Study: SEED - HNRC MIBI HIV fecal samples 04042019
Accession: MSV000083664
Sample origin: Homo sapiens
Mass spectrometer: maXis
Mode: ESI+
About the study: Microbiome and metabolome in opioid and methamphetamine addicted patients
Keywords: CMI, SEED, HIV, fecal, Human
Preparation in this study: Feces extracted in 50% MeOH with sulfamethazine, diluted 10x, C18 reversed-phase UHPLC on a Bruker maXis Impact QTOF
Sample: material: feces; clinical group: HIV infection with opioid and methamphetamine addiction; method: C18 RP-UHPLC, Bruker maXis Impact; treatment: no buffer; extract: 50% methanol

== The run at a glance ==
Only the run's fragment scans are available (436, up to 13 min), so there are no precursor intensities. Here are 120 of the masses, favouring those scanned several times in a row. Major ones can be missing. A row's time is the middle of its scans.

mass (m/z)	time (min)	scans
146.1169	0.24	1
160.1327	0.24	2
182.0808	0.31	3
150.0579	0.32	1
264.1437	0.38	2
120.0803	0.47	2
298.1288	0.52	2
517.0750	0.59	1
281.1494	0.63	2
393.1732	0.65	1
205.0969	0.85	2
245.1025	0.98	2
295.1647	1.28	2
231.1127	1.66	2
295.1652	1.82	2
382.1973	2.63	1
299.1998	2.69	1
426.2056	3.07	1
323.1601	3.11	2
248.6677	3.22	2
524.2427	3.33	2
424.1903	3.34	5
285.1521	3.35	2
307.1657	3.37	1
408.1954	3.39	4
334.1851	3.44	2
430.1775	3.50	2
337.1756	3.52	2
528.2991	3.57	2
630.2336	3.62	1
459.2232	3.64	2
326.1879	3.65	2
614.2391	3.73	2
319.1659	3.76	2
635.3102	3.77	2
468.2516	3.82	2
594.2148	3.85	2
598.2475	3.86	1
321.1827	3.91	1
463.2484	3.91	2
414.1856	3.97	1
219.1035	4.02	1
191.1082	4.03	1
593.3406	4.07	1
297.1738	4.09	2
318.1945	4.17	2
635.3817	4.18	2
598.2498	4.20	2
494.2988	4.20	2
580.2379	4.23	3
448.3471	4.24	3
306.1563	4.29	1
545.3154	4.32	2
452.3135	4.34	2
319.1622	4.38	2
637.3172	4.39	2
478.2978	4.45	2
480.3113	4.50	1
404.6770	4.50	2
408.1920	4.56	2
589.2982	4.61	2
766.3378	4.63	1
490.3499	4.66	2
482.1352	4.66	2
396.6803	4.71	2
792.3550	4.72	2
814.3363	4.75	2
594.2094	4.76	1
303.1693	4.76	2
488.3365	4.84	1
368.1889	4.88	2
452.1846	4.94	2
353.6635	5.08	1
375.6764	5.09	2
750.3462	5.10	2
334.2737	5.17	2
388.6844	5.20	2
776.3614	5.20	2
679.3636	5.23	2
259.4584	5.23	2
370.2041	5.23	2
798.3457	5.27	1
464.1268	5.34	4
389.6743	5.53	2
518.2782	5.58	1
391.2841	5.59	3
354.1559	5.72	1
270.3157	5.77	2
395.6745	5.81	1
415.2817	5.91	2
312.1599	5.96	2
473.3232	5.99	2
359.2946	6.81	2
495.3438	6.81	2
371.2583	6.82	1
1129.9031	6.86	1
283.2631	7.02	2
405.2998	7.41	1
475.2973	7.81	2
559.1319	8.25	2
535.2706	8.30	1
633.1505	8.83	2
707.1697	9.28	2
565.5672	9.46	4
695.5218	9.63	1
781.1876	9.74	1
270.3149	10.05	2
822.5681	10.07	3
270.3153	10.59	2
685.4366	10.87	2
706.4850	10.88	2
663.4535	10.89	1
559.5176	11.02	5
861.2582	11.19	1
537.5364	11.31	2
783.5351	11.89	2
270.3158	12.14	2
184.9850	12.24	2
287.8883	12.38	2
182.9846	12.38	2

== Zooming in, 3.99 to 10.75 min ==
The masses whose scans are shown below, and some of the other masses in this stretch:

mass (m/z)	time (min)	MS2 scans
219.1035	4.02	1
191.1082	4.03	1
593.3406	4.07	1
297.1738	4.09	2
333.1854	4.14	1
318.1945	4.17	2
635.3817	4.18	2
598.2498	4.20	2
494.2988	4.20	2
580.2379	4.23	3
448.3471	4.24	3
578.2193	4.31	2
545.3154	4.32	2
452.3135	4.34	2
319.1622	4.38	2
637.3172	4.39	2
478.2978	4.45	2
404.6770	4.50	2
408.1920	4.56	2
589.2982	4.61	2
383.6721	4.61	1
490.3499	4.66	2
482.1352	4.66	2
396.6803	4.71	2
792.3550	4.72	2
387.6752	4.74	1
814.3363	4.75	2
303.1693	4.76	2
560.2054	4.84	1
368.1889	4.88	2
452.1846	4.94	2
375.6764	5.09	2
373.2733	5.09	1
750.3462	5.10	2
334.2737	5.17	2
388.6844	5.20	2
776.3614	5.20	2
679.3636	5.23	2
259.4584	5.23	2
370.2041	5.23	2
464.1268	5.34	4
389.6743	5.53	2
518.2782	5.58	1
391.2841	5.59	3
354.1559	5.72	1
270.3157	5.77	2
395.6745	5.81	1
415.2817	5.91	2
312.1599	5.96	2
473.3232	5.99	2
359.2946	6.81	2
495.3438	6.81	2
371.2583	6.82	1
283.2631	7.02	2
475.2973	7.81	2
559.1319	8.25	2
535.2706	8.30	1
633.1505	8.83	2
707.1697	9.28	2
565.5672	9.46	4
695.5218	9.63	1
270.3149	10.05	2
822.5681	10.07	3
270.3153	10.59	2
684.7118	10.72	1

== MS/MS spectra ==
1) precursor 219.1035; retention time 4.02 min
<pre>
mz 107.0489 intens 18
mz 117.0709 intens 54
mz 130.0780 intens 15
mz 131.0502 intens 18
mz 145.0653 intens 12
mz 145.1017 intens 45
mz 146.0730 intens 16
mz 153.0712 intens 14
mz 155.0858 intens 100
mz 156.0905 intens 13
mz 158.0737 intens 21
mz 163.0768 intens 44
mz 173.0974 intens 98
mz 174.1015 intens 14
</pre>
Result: Neutral losses: CH2O2 to 173.0974, CH2O2 + H2O to 155.0858, C2H2O3 to 145.1017. No formula scored well. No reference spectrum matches.

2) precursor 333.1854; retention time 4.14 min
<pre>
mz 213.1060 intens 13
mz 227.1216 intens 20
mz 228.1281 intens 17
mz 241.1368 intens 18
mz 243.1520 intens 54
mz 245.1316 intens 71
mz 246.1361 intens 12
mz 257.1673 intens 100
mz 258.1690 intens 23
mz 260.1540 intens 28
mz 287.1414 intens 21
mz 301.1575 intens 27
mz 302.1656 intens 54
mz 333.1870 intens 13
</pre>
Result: Reads as calcium adduct ion (CaC17H29N2O2+).

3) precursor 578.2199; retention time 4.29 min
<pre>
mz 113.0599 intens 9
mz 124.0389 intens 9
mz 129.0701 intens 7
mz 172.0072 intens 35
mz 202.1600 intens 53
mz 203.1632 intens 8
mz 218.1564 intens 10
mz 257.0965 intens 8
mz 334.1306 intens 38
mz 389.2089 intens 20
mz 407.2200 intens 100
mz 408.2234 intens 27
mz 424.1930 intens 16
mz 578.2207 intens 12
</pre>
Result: By mass alone: 124.0389 C6H6NO2+, 113.0599 C6H9O2+. No formula scored well. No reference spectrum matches.

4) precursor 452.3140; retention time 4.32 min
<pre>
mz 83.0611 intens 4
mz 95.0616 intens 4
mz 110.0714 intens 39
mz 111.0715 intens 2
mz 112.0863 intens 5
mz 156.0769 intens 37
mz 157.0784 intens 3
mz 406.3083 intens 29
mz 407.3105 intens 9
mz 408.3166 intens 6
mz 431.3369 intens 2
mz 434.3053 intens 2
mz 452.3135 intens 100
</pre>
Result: Neutral losses: CH2O2 to 406.3083. By mass alone: 112.0863 C5H10N3+. No formula scored well. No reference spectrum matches.

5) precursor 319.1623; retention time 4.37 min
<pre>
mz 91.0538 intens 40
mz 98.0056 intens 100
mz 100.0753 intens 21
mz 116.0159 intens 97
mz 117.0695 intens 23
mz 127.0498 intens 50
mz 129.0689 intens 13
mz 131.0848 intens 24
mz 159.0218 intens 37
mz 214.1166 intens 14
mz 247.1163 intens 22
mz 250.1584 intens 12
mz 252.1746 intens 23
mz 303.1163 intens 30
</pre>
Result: By mass alone: 131.0848 C10H11+, 127.0498 C5H7N2O2+, 117.0695 C9H9+, 100.0753 C5H10NO+, 91.0538 C7H7+. No formula scored well. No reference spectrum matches.

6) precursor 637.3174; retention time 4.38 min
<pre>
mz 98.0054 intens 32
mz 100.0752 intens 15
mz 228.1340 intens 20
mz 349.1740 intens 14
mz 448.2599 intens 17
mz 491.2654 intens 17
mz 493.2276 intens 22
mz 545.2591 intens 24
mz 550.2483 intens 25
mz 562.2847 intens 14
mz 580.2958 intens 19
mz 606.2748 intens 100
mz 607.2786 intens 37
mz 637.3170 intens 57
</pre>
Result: Composition C33H45N6O5S+; not identified further. Likely class: Carboxylic acids and derivatives.
Peak formulas, by exact mass: 98.0054 C4H4NS+ | 100.0752 C5H10NO+ | 228.1340 C10H18N3O3+ | 349.1740 C18H25N2O5+ | 545.2591 C30H35N5O5+• | 637.3170 C33H45N6O5S+ (precursor)

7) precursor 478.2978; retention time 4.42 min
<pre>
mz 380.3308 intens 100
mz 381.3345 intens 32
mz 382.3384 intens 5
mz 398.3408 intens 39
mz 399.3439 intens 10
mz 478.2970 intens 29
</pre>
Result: Tentative composition C27H44NO4S+. Likely class: Steroids and steroid derivatives.
Peak formulas, by exact mass: 380.3308 C27H42N+ (loss of H2O4S) | 398.3408 C27H44NO+ (loss of SO3) | 478.2970 C27H44NO4S+ (precursor)

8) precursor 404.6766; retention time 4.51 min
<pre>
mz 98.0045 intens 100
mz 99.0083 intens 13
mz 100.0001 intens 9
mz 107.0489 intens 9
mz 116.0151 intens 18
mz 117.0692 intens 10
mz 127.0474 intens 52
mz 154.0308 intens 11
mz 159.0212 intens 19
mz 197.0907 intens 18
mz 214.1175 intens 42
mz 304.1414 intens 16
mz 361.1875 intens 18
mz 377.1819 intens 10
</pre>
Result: By mass alone: 117.0692 C9H9+, 107.0489 C7H7O+. No formula scored well. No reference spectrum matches.

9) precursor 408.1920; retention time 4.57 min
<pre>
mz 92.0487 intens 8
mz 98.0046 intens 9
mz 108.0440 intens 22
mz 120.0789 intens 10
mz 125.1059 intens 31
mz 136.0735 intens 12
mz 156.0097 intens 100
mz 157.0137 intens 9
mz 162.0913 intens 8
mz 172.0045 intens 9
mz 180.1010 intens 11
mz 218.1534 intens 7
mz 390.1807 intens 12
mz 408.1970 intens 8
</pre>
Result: Neutral losses: H2O to 390.1807. By mass alone: 108.0440 C6H6NO+, 92.0487 C6H6N+. No formula scored well. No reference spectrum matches.

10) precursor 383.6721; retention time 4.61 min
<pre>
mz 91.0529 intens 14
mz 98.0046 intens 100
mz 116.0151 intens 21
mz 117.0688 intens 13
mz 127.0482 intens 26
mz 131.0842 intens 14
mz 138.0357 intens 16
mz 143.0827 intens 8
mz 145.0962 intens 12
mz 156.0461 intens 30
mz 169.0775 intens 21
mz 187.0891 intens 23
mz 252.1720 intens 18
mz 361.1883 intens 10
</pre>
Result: By mass alone: 145.0962 C6H13N2O2+, 117.0688 C9H9+. No formula scored well. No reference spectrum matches.

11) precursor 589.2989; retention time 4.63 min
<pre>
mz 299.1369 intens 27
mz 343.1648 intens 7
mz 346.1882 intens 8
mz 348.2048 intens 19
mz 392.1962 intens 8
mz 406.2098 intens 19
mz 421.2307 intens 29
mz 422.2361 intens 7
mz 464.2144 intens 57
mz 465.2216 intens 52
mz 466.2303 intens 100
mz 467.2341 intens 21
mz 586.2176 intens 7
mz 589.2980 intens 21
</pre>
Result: C33H41N4O6+; most likely C33H40N4O6 as [M+H]+. No structure assigned. Likely class: Tetrapyrroles and derivatives.
Structure candidates for C33H40N4O6 [M+H]+, most likely first: CC=C1C(=CC2=NC(=Cc3[nH]c(CC4NC(=O)C(CC)=C4C)c(C)c3CCC(=O)O)C(CCC(=O)O)=C2C)NC(=O)C1C (in silico) (0.13) | other (0.87)
Peak formulas, by exact mass: 299.1369 C17H19N2O3+ | 343.1648 C19H23N2O4+ | 348.2048 C22H26N3O+ | 392.1962 C23H26N3O3+ | 406.2098 C24H28N3O3+ | 421.2307 C22H33N2O6+ | 464.2144 C26H30N3O5+ | 466.2303 C26H32N3O5+ | 589.2980 C33H41N4O6+ (precursor)

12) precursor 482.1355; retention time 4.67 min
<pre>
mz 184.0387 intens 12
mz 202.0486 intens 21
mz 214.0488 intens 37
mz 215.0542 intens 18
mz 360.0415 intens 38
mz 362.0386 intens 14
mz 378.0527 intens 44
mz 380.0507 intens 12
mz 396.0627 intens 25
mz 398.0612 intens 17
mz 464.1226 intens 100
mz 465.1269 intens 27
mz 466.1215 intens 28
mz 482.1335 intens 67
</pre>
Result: Neutral losses: H2O to 464.1226. Ranked ion formulas (unconfirmed): C24H21FN3O7+ 0.09. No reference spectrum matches.

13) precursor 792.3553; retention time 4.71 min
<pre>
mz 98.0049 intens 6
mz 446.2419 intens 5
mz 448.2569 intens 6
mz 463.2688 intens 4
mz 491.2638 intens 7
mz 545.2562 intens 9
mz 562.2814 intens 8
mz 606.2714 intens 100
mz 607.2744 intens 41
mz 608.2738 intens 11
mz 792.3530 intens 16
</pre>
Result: Tentatively CN(Cc1csc(C(C)(C)O)n1)C(=O)NC(CCN1CCOCC1)C(=O)NC(CCC(Cc1ccccc1)NC(=O)OCc1cncs1)Cc1ccccc1 (C40H53N7O6S2, [M+H]+). Likely class: Carboxylic acids and derivatives.
Structure candidates for C40H53N7O6S2 [M+H]+, most likely first: CN(Cc1csc(C(C)(C)O)n1)C(=O)NC(CCN1CCOCC1)C(=O)NC(CCC(Cc1ccccc1)NC(=O)OCc1cncs1)Cc1ccccc1 (0.60) | CC(CO)c1nc(CN(C)C(=O)NC(CCN2CCOCC2)C(=O)NC(CCC(Cc2ccccc2)NC(=O)OCc2cncs2)Cc2ccccc2)cs1 (in silico) (0.04) | other (0.36)
Peak formulas, by exact mass: 98.0049 C4H4NS+ | 606.2714 C32H40N5O5S+ | 792.3530 C40H54N7O6S2+ (precursor)

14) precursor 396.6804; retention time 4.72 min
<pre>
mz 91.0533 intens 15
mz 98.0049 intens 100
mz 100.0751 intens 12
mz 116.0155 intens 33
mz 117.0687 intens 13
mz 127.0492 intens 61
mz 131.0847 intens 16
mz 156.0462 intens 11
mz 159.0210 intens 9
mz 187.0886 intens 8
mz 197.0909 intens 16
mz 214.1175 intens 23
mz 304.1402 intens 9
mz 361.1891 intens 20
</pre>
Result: By mass alone: 131.0847 C10H11+, 127.0492 C5H7N2O2+, 117.0687 C9H9+, 100.0751 C5H10NO+, 91.0533 C7H7+. No formula scored well. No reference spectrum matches.

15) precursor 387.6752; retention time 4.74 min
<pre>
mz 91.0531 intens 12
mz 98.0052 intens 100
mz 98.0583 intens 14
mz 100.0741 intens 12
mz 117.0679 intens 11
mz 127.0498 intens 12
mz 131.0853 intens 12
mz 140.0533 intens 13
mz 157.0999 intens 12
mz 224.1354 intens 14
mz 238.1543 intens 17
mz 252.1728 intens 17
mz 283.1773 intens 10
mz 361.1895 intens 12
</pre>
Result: By mass alone: 157.0999 C12H13+, 131.0853 C10H11+, 127.0498 C5H7N2O2+. No formula scored well. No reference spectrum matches.

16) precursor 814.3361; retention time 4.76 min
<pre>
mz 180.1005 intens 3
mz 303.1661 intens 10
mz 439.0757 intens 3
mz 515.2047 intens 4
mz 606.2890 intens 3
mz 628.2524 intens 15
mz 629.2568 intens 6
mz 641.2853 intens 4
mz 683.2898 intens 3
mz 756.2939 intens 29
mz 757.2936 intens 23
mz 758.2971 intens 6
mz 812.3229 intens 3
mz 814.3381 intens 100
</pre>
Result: Appears at about the same time as scan 13, and together they fit one molecule, C40H53N7O6S2, as [M+H]+ there and [M+Na]+ here. Tentatively CN(Cc1csc(C(C)(C)O)n1)C(=O)NC(CCN1CCOCC1)C(=O)NC(CCC(Cc1ccccc1)NC(=O)OCc1cncs1)Cc1ccccc1 (C40H53N7O6S2, [M+Na]+).
Structure candidates for C40H53N7O6S2 [M+Na]+, most likely first: CN(Cc1csc(C(C)(C)O)n1)C(=O)NC(CCN1CCOCC1)C(=O)NC(CCC(Cc1ccccc1)NC(=O)OCc1cncs1)Cc1ccccc1 (0.65) | other (0.35)
Peak formulas, by exact mass: 180.1005 C10H14NO2+ | 757.2936 C38H48N5NaO6S2+• | 814.3381 C40H53N7NaO6S2+ (precursor)

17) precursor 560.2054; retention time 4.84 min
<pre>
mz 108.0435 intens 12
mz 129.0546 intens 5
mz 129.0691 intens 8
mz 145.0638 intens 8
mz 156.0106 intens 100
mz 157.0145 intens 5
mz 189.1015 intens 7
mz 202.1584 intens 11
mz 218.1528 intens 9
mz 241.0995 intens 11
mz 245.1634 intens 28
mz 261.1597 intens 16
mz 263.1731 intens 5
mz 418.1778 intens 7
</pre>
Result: By mass alone: 129.0691 C10H9+. Ranked ion formulas (unconfirmed): C27H34N3O8S+ 0.08. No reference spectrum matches.

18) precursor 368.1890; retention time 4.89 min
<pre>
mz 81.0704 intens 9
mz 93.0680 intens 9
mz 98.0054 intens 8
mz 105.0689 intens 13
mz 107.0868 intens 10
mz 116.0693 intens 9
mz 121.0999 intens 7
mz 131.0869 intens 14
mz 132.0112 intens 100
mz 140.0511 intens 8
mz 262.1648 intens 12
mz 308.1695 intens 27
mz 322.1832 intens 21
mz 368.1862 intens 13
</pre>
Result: C19H30NO4S+; most likely C19H29NO4S as [M+H]+. No structure assigned. A better scan would help confirm this.
Peak formulas, by exact mass: 81.0704 C6H9+ | 98.0054 C4H4NS+ | 105.0689 C8H9+ | 116.0693 C5H10NO2+ | 121.0999 C9H13+ | 132.0112 C4H6NO2S+ | 322.1832 C18H28NO2S+ (loss of CH2O2) | 368.1862 C19H30NO4S+ (precursor)

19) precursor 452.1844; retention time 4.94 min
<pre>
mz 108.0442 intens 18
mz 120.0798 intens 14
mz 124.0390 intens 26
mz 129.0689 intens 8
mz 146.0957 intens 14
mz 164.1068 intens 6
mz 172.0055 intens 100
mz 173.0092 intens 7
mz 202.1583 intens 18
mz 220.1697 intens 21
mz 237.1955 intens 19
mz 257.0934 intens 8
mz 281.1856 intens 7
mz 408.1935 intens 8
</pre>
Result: Tentative composition C21H30N3O6S+. Likely class: Benzene and substituted derivatives.
Peak formulas, by exact mass: 108.0442 C6H6NO+ | 120.0798 C8H10N+ | 124.0390 C6H6NO2+ | 129.0689 C10H9+ | 146.0957 C10H12N+ | 164.1068 C10H14NO+ | 172.0055 C6H6NO3S+ | 202.1583 C14H20N+ | 237.1955 C14H25N2O+ | 257.0934 C11H17N2O3S+ | 281.1856 C15H25N2O3+ | 408.1935 C20H30N3O4S+ (loss of CO2)

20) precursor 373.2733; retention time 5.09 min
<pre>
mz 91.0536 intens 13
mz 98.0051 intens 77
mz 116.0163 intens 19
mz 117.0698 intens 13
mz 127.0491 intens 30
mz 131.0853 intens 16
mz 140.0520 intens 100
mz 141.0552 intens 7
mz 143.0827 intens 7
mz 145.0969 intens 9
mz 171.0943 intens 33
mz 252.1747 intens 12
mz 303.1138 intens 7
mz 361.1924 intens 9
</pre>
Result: Tentative composition C24H37O3+. Some main peaks are unassigned, so the spectrum may be mixed.

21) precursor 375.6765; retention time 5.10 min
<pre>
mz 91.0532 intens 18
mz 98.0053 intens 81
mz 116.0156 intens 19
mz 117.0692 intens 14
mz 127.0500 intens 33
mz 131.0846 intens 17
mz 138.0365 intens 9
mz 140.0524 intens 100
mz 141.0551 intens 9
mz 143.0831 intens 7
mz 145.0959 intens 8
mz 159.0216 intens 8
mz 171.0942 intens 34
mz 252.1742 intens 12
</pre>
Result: By mass alone: 131.0846 C10H11+, 127.0500 C5H7N2O2+, 117.0692 C9H9+, 91.0532 C7H7+. No formula scored well. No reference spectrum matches.

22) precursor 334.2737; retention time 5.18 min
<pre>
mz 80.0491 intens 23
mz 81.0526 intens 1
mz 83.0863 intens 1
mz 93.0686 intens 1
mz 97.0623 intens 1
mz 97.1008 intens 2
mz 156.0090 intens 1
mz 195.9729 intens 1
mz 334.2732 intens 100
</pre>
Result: Composition C21H36NO2+; not identified further. A better scan would help confirm this.
Structure candidates, most likely first: 2-(pyridin-1-ium-1-ylmethyl)pentadecanoic acid, CCCCCCCCCCCCCC(C[n+]1ccccc1)C(=O)O as [M]+ (0.05) | 2-pyridin-1-ium-1-ylhexadecanoic acid, CCCCCCCCCCCCCCC(C(=O)[O-])[n+]1ccccc1 as [M+H]+ (0.04) | ethyl 2-pyridin-1-ium-1-yltetradecanoate, CCCCCCCCCCCCC(C(=O)OCC)[n+]1ccccc1 as [M]+ (0.03) | 16-pyridin-1-ium-1-ylhexadecanoic acid, O=C(O)CCCCCCCCCCCCCCC[n+]1ccccc1 as [M]+ (0.03) | other (0.85)
Peak formulas, by exact mass: 80.0491 C5H6N+ | 93.0686 C7H9+ | 97.1008 C7H13+ | 334.2732 C21H36NO2+ (precursor)

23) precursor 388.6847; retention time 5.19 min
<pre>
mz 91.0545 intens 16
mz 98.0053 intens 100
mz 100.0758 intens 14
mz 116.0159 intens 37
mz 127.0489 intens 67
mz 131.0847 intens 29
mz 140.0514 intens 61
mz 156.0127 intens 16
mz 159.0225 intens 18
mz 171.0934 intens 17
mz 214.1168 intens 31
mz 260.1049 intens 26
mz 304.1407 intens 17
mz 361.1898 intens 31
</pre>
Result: By mass alone: 131.0847 C10H11+, 100.0758 C5H10NO+, 91.0545 C7H7+. No formula scored well. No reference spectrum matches.

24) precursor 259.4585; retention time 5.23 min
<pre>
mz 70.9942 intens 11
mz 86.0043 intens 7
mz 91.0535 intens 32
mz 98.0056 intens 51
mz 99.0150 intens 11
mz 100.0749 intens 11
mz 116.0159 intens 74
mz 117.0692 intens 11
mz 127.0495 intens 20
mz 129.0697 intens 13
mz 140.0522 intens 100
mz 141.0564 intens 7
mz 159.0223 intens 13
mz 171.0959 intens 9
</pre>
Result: No formula scored well. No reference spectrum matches.

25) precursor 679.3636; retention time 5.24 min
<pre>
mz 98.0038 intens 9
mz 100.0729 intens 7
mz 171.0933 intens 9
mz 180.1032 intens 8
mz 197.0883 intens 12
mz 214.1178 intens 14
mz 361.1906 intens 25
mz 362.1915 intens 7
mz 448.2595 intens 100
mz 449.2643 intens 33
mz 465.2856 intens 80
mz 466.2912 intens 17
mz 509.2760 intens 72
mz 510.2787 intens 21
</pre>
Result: Tentatively CC(C)c1nc(CN(C)C(=O)NC(CCN2CCOCC2)C(=O)NC(CCC(Cc2ccccc2)NC(=O)O)Cc2ccccc2)cs1 or a related isomer (C36H50N6O5S, [M+H]+). Likely class: Carboxylic acids and derivatives.
Structure candidates for C36H50N6O5S [M+H]+, most likely first: CC(C)c1nc(CN(C)C(=O)NC(CCN2CCOCC2)C(=O)NC(CCC(Cc2ccccc2)NC(=O)O)Cc2ccccc2)cs1 (0.39) | other (0.61)
Peak formulas, by exact mass: 214.1178 C9H16N3O3+

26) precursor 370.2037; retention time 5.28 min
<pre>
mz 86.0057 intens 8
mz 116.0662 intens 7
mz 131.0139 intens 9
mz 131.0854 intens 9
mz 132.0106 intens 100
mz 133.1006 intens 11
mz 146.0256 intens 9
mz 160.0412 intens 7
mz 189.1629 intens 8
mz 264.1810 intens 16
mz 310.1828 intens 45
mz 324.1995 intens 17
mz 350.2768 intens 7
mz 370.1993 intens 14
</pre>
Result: C19H32NO4S+; most likely C19H31NO4S as [M+H]+. No structure assigned. Likely class: Carboxylic acids and derivatives.
Peak formulas, by exact mass: 86.0057 C3H4NS+ | 131.0854 C10H11+ | 132.0106 C4H6NO2S+ | 133.1006 C10H13+ | 146.0256 C5H8NO2S+ | 160.0412 C6H10NO2S+ | 189.1629 C14H21+ | 310.1828 C17H28NO2S+ (loss of C2H4O2) | 370.1993 C19H32NO4S+ (precursor)

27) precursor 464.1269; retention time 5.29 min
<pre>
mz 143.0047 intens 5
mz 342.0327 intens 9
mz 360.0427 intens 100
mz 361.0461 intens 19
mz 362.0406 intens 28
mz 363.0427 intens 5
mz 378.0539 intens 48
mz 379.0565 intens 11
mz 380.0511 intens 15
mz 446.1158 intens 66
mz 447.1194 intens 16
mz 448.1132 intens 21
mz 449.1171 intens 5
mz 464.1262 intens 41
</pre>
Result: Tentatively COc1cc2c(cc1C(O)c1cccc(Cl)c1F)c(=O)c(C(=O)O)cn2C(CO)C(C)C or a related isomer (C23H23ClFNO6, [M+H]+). Likely class: Quinolines and derivatives.
Structure candidates for C23H23ClFNO6 [M+H]+, most likely first: COc1cc2c(cc1C(O)c1cccc(Cl)c1F)c(=O)c(C(=O)O)cn2C(CO)C(C)C (0.30) | COc1cc2c(cc1Cc1ccc(O)c(Cl)c1F)c(=O)c(C(=O)O)cn2C(CO)C(C)C (0.22) | COc1cc2c(cc1Cc1cccc(Cl)c1F)c(O)c(C(=O)O)c(=O)n2C(CO)C(C)C (0.04) | other (0.44)
Peak formulas, by exact mass: 143.0047 C7H5ClF+ | 360.0427 C18H12ClFNO4+ | 362.0406 C17H13ClNO6+ | 378.0539 C18H14ClFNO5+ (loss of C5H10O) | 446.1158 C23H22ClFNO5+ (loss of H2O) | 464.1262 C23H24ClFNO6+ (precursor)

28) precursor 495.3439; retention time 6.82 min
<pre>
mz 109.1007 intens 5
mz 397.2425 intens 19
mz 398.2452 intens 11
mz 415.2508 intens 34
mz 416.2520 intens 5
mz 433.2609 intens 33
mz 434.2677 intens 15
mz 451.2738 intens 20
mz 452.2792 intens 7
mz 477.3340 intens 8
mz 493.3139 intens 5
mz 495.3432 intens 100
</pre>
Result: Tentative composition C30H48NaO4+. A better scan would help confirm this. Some main peaks are unassigned, so the spectrum may be mixed.

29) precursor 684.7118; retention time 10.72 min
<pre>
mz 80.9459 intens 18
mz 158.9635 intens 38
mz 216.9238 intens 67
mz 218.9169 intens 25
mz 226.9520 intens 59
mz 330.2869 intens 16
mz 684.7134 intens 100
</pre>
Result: Likely inorganic or metal-containing ion.

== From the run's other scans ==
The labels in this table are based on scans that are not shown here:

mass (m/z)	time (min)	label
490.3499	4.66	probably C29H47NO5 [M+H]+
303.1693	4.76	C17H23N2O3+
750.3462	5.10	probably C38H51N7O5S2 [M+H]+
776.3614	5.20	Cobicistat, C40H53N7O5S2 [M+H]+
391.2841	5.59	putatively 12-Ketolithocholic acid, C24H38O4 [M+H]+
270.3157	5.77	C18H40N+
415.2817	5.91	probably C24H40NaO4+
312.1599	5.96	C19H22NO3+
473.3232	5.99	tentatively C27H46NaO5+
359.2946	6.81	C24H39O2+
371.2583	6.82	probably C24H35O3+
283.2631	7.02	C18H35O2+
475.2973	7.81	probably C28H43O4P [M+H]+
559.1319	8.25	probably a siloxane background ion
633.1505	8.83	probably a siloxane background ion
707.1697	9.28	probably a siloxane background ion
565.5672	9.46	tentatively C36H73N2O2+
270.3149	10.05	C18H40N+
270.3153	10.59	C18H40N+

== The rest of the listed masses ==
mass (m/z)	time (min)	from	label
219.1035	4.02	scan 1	not assigned
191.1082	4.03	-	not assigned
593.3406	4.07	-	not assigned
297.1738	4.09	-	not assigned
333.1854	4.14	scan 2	probably a calcium adduct ion
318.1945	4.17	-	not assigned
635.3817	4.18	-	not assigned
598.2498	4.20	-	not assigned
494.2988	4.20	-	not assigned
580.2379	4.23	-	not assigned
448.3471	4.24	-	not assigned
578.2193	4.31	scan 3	not assigned
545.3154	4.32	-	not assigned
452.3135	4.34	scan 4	not assigned
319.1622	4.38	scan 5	not assigned
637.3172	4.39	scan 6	C33H45N6O5S+
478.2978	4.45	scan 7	tentatively C27H44NO4S+
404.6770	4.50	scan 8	not assigned
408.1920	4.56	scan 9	not assigned
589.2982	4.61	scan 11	probably C33H40N4O6 [M+H]+
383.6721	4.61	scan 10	not assigned
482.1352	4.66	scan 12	not assigned
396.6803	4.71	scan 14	not assigned
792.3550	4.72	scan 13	tentatively CN(Cc1csc(C(C)(C)O)n1)C(=O)NC(CCN1CCOCC1)C(=O)NC(CCC(Cc1ccccc1)NC(=O)OCc1cncs1)Cc1ccccc1, C40H53N7O6S2 [M+H]+
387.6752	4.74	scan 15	not assigned
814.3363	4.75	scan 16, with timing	probably [M+Na]+ of the molecule that gives 792.3550 (C40H53N7O6S2)
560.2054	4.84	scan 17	not assigned
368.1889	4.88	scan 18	probably C19H29NO4S [M+H]+
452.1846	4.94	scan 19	tentatively C21H30N3O6S+
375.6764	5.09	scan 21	not assigned
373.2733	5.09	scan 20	tentatively C24H37O3+ (the spectrum may be mixed)
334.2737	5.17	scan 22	probably C21H36NO2+
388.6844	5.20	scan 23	not assigned
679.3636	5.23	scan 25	tentatively CC(C)c1nc(CN(C)C(=O)NC(CCN2CCOCC2)C(=O)NC(CCC(Cc2ccccc2)NC(=O)O)Cc2ccccc2)cs1 or an isomer, C36H50N6O5S [M+H]+
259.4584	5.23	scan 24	not assigned
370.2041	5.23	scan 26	probably C19H31NO4S [M+H]+
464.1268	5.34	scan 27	tentatively COc1cc2c(cc1C(O)c1cccc(Cl)c1F)c(=O)c(C(=O)O)cn2C(CO)C(C)C or an isomer, C23H23ClFNO6 [M+H]+
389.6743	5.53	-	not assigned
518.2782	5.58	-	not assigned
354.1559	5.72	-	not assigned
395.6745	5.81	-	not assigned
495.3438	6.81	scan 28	tentatively C30H48NaO4+ (the spectrum may be mixed)
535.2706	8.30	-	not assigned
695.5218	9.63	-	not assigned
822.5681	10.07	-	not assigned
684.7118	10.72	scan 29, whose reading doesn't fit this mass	not assigned

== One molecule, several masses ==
- At 4.72 min, 2 masses probably come from one molecule, tentatively CN(Cc1csc(C(C)(C)O)n1)C(=O)NC(CCN1CCOCC1)C(=O)NC(CCC(Cc1ccccc1)NC(=O)OCc1cncs1)Cc1ccccc1 (C40H53N7O6S2): 792.3550 [M+H]+ and 814.3363 [M+Na]+.